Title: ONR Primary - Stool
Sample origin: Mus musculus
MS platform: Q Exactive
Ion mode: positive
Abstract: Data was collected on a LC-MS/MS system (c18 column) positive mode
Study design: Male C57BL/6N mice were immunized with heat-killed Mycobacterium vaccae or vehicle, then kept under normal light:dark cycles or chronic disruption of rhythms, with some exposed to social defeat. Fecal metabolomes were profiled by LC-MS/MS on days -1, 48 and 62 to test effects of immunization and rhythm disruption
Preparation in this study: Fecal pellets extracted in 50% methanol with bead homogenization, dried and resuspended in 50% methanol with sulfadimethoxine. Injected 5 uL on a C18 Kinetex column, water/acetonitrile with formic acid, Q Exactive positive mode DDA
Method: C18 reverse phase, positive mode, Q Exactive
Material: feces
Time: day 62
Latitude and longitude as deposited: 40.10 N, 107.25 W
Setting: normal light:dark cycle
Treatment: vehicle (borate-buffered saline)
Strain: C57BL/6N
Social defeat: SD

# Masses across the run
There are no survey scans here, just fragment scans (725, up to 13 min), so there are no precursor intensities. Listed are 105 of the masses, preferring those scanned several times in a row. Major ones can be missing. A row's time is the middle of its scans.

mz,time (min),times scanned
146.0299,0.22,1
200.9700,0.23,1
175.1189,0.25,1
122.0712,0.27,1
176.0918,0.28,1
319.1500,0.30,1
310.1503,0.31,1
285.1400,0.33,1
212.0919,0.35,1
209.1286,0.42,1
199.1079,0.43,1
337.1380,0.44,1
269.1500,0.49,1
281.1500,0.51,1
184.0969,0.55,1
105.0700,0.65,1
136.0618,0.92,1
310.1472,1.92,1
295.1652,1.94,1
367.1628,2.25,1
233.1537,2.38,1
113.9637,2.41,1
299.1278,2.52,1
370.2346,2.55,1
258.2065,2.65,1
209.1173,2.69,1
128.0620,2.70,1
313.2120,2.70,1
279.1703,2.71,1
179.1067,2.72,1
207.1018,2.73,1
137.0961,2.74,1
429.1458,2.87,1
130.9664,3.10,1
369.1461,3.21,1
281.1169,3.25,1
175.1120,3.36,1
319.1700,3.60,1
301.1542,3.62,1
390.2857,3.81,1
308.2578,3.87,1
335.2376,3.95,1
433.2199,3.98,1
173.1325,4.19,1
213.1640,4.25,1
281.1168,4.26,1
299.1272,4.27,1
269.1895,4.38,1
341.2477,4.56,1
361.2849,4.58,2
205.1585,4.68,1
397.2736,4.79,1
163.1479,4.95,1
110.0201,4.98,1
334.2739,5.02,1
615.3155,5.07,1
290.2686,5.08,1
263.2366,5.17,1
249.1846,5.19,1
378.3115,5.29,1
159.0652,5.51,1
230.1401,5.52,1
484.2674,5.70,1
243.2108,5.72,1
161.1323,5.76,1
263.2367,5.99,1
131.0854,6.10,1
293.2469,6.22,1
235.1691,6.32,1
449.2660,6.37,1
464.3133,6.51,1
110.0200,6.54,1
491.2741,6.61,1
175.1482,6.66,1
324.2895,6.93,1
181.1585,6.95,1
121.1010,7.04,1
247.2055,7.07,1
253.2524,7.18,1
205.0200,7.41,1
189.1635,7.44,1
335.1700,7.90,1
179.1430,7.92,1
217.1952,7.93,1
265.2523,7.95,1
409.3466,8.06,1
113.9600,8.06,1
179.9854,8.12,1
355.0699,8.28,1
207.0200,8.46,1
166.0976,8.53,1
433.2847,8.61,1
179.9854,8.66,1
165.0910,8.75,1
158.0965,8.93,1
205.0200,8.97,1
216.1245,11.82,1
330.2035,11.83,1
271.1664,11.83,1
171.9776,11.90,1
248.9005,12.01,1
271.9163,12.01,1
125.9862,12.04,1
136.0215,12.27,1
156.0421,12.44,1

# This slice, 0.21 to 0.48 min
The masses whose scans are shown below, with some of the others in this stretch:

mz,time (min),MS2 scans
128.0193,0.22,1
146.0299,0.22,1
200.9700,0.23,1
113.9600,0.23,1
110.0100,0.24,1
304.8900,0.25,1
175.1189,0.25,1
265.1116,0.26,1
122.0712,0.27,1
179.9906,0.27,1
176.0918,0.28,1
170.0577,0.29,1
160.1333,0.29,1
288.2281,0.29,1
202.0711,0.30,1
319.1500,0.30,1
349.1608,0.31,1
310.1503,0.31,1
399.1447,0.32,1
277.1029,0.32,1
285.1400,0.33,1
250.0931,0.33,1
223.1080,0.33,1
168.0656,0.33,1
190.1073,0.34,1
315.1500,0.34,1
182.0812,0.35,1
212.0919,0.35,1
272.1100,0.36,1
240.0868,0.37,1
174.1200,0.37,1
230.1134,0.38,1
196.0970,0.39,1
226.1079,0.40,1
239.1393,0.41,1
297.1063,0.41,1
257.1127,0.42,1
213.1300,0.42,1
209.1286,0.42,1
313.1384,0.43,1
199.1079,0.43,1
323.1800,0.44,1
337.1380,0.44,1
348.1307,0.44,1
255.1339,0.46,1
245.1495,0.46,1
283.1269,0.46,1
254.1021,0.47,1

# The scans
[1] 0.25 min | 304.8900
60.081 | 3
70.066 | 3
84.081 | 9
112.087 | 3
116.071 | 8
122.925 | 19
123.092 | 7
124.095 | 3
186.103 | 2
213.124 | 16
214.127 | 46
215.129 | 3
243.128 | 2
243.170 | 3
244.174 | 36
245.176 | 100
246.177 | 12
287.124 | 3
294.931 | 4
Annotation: By mass alone: 84.081 C5H10N+. No confident formula. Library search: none.

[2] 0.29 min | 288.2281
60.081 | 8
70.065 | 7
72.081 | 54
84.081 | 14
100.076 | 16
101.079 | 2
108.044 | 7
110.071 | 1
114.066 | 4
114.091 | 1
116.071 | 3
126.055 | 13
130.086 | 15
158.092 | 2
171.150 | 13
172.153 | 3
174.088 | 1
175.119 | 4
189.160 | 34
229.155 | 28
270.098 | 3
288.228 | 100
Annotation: Precursor loses C3H9N to 229.155. Assigned product ions: 229.155 C11H21N2O3+, 189.160 C9H21N2O2+, 130.086 C6H12NO2+, 100.076 C5H10NO+, 84.081 C5H10N+, 72.081 C4H10N+. Best ion formula, uncertain: C14H30N3O3+. (p = 0.58)

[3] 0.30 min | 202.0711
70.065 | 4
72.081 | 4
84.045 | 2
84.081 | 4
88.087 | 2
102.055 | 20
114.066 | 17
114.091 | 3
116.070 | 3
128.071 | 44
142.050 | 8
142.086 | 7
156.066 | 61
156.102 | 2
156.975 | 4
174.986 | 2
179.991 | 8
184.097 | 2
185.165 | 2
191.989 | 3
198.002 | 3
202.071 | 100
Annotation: Fragment formulas: 156.066 C7H10NO3+, 142.050 C6H8NO3+, 128.071 C6H10NO2+, 102.055 C4H8NO2+. The ion is C8H12NO5+. (p = 0.98) Class: Carboxylic acids and derivatives.

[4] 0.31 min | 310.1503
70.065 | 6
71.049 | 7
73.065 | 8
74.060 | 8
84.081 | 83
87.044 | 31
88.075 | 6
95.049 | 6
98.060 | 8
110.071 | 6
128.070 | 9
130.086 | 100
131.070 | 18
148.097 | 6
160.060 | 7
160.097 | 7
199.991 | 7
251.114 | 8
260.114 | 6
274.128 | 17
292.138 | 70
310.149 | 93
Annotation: Precursor loses C6H12O6 to 130.086. Assigned product ions: 131.070 C6H11O3+, 130.086 C6H12NO2+, 87.044 C4H7O2+, 84.081 C5H10N+. Best ion formula, uncertain: C12H24NO8+. (p = 0.69)

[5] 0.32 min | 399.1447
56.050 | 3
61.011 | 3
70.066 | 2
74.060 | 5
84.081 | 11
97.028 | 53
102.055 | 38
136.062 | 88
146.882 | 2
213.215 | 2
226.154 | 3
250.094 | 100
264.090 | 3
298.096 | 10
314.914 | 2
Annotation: Fragment formulas: 298.096 C11H16N5O3S+, 250.094 C10H12N5O3+, 136.062 C5H6N5+, 102.055 C4H8NO2+, 97.028 C5H5O2+. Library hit: S-adenosyl-L-methionine; C15H22N6O5S; [M+H]+; C[S+](CCC(N)C(=O)[O-])CC1OC(n2cnc3c(N)ncnc32)C(O)C1O.

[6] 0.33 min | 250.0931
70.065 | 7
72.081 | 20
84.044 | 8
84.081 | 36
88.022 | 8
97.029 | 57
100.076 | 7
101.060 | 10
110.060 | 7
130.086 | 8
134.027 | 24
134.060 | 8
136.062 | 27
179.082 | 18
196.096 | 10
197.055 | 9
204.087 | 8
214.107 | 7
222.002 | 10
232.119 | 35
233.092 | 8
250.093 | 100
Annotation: Precursor loses CH2O2 to 204.087. Peaks explained: 179.082 C9H11N2O2+, 136.062 C5H6N5+, 101.060 C5H9O2+, 97.029 C5H5O2+. Best ion formula, uncertain: C10H12N5O3+. Possibly formed in the source. (p = 0.52)

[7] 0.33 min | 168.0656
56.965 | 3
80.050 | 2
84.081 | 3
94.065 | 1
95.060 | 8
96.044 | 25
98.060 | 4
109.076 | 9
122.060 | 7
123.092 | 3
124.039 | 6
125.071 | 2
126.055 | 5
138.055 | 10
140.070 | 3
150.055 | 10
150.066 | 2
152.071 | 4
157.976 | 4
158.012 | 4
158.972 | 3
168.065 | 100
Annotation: Assigned product ions: 150.055 C8H8NO2+, 138.055 C7H8NO2+, 122.060 C7H8NO+, 96.044 C5H6NO+. The ion is C8H10NO3+. (p = 1.00)

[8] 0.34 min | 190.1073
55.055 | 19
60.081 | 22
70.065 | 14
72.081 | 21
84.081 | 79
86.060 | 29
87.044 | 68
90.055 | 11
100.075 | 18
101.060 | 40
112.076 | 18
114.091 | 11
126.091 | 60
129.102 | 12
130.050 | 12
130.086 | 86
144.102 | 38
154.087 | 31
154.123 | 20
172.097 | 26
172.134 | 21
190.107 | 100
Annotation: The ion is C8H16NO4+. (p = 1.00)

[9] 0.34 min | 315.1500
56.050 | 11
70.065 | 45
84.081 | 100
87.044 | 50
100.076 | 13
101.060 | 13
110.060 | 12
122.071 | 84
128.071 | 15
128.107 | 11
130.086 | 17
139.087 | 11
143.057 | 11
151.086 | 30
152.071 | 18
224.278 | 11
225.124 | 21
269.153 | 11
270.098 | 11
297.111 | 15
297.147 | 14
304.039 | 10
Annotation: By mass alone: 152.071 C8H10NO2+, 122.071 C6H8N3+, 87.044 C4H7O2+, 84.081 C5H10N+, 70.065 C4H8N+. Possible markers: 84.081 (lysine or pipecolate immonium), 70.065 (proline immonium). No confident formula. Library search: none.

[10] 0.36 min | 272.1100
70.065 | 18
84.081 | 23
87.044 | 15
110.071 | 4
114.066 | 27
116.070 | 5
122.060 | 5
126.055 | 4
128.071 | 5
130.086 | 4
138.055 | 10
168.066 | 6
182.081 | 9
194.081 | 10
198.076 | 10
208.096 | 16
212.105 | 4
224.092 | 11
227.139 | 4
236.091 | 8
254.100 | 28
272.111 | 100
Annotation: The ion is C10H19NNaO6+. Another ion of the same compound would help confirm this. (p = 0.97)

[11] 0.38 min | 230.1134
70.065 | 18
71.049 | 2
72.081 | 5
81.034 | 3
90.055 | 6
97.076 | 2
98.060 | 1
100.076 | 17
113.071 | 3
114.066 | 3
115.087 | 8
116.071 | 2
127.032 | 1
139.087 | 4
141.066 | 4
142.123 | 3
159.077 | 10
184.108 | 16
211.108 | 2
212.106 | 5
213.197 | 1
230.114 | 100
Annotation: Peaks explained: 100.076 C5H10NO+, 70.065 C4H8N+. The ion is C9H16N3O4+. (p = 0.92)

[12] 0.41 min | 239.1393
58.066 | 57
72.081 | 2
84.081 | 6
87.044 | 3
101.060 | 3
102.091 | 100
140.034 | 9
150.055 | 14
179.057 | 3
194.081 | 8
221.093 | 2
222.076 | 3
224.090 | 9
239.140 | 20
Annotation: Likely formula C12H18N2O3 ([M+H]+, ion C12H19N2O3+). This scan alone may not settle the call. (p = 0.82)

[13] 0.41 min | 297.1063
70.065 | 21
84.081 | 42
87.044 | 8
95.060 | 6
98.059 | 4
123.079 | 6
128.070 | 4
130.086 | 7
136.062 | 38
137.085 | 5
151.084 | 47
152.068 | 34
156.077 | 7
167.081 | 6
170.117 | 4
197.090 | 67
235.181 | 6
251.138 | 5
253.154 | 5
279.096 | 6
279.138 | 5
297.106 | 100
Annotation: Peaks explained: 197.090 C7H14N2NaO3+, 151.084 C6H12N2NaO+, 84.081 C5H10N+. Likely formula C11H18N2O6 ([M+Na]+, ion C11H18N2NaO6+). (p = 0.90)

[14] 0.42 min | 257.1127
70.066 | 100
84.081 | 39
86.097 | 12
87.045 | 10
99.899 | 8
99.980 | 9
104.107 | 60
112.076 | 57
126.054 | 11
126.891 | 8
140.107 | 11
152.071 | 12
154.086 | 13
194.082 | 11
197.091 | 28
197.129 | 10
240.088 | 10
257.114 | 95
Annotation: Assigned product ions: 112.076 C6H10NO+, 104.107 C5H14NO+, 70.066 C4H8N+. The ion is C11H17N2O5+. (p = 0.92)

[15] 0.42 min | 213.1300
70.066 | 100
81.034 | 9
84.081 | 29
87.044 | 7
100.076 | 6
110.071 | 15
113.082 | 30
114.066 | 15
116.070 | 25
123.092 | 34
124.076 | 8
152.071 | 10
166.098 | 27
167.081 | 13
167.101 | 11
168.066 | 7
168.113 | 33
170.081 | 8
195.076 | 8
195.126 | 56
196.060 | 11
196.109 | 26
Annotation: By mass alone: 81.034 C5H5O+. No confident formula. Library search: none.

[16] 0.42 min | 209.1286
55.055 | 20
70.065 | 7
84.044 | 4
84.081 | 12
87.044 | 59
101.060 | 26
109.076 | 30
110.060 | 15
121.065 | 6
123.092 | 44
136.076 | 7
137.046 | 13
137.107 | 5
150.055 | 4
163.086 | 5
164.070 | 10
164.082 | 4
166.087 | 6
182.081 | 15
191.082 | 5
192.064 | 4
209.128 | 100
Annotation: Precursor loses C2H7N to 164.070. Fragments: 123.092 C7H11N2+, 109.076 C6H9N2+, 87.044 C4H7O2+. Best ion formula, uncertain: C11H17N2O2+. (p = 0.78)

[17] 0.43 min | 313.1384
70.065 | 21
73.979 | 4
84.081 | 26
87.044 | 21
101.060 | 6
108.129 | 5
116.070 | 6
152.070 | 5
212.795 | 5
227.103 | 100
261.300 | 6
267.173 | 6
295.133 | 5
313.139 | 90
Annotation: Peaks explained: 227.103 C10H15N2O4+, 87.044 C4H7O2+, 84.081 C5H10N+, 70.065 C4H8N+. Best ion formula, uncertain: C14H21N2O6+. (p = 0.64)

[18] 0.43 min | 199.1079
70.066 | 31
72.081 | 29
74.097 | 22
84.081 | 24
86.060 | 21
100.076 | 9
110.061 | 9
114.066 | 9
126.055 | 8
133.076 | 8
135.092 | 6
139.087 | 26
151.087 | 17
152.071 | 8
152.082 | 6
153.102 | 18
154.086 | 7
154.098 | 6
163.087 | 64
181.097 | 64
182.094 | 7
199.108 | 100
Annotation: Fragment formulas: 181.097 C9H13N2O2+, 163.087 C9H11N2O+, 139.087 C7H11N2O+, 84.081 C5H10N+, 72.081 C4H10N+, 70.066 C4H8N+. The ion is C9H15N2O3+. (p = 0.99)

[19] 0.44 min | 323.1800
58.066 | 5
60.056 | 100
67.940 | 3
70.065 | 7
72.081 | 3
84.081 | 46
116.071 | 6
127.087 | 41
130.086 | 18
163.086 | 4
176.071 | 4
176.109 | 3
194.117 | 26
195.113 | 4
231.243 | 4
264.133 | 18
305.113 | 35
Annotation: By mass alone: 130.086 C6H12NO2+, 127.087 C6H11N2O+, 116.071 C5H10NO2+, 84.081 C5H10N+, 70.065 C4H8N+. Possible markers: 84.081 (lysine or pipecolate immonium). No confident formula. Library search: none.

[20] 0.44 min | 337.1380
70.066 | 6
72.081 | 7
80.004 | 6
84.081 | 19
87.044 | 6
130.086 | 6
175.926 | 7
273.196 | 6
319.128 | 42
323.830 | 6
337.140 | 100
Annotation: Precursor loses H2O to 319.128. Tentative formulas, best first: C16H21N2O6+, score 0.64. If right, neutral C16H20N2O6, [M+H]+. Under C16H21N2O6+: fragments: 319.128 C16H19N2O5+, 84.081 C5H10N+. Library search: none.

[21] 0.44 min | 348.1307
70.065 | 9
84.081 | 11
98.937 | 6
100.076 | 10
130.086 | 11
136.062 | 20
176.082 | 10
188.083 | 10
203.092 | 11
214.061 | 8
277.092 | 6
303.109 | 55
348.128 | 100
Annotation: Precursor loses CH3NO to 303.109. By mass alone: 136.062 C5H6N5+, 130.086 C6H12NO2+, 100.076 C5H10NO+, 84.081 C5H10N+, 70.065 C4H8N+. Possible markers: 136.062 (protonated adenine), 84.081 (lysine or pipecolate immonium), 70.065 (proline immonium). Tentative formulas, best first: C15H18N5O5+, score 0.21. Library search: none.

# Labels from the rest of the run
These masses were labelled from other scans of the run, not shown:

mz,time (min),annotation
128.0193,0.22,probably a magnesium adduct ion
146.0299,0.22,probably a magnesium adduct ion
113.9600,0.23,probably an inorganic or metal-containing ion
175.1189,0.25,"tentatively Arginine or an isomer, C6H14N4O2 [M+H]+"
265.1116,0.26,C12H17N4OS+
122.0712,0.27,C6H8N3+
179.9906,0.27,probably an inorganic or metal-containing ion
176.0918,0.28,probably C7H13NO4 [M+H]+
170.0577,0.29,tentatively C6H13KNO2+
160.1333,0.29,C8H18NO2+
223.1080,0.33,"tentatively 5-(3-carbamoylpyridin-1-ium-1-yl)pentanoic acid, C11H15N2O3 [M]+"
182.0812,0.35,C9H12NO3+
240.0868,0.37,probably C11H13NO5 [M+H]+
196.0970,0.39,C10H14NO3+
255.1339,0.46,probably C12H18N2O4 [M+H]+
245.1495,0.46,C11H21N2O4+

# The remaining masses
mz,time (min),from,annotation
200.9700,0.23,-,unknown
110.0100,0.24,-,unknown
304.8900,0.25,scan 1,unknown
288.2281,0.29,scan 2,tentatively C14H30N3O3+
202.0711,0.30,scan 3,C8H12NO5+
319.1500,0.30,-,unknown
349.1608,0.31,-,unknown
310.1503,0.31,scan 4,tentatively C12H24NO8+
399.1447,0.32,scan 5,"putatively S-adenosyl-L-methionine, C15H22N6O5S [M+H]+"
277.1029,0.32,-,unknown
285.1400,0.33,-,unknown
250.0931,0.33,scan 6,tentatively C10H12N5O3+
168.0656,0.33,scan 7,C8H10NO3+
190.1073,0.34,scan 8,C8H16NO4+
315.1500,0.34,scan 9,unknown
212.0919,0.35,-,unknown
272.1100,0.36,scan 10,probably C10H19NNaO6+
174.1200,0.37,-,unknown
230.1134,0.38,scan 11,C9H16N3O4+
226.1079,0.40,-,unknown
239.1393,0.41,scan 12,probably C12H18N2O3 [M+H]+
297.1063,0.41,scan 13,probably C11H18N2O6 [M+Na]+
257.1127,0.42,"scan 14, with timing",probably [M+NH4]+ of the molecule that gives 240.0868 (C11H13NO5)
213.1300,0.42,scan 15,unknown
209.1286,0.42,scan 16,tentatively C11H17N2O2+
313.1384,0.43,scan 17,tentatively C14H21N2O6+
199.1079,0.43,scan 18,C9H15N2O3+
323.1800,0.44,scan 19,unknown
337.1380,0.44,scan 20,unknown
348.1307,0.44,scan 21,unknown
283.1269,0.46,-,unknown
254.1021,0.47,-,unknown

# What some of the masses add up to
- At 0.37 min, 2 masses probably come from one molecule, C11H13NO5: 240.0868 [M+H]+ and 257.1127 [M+NH4]+.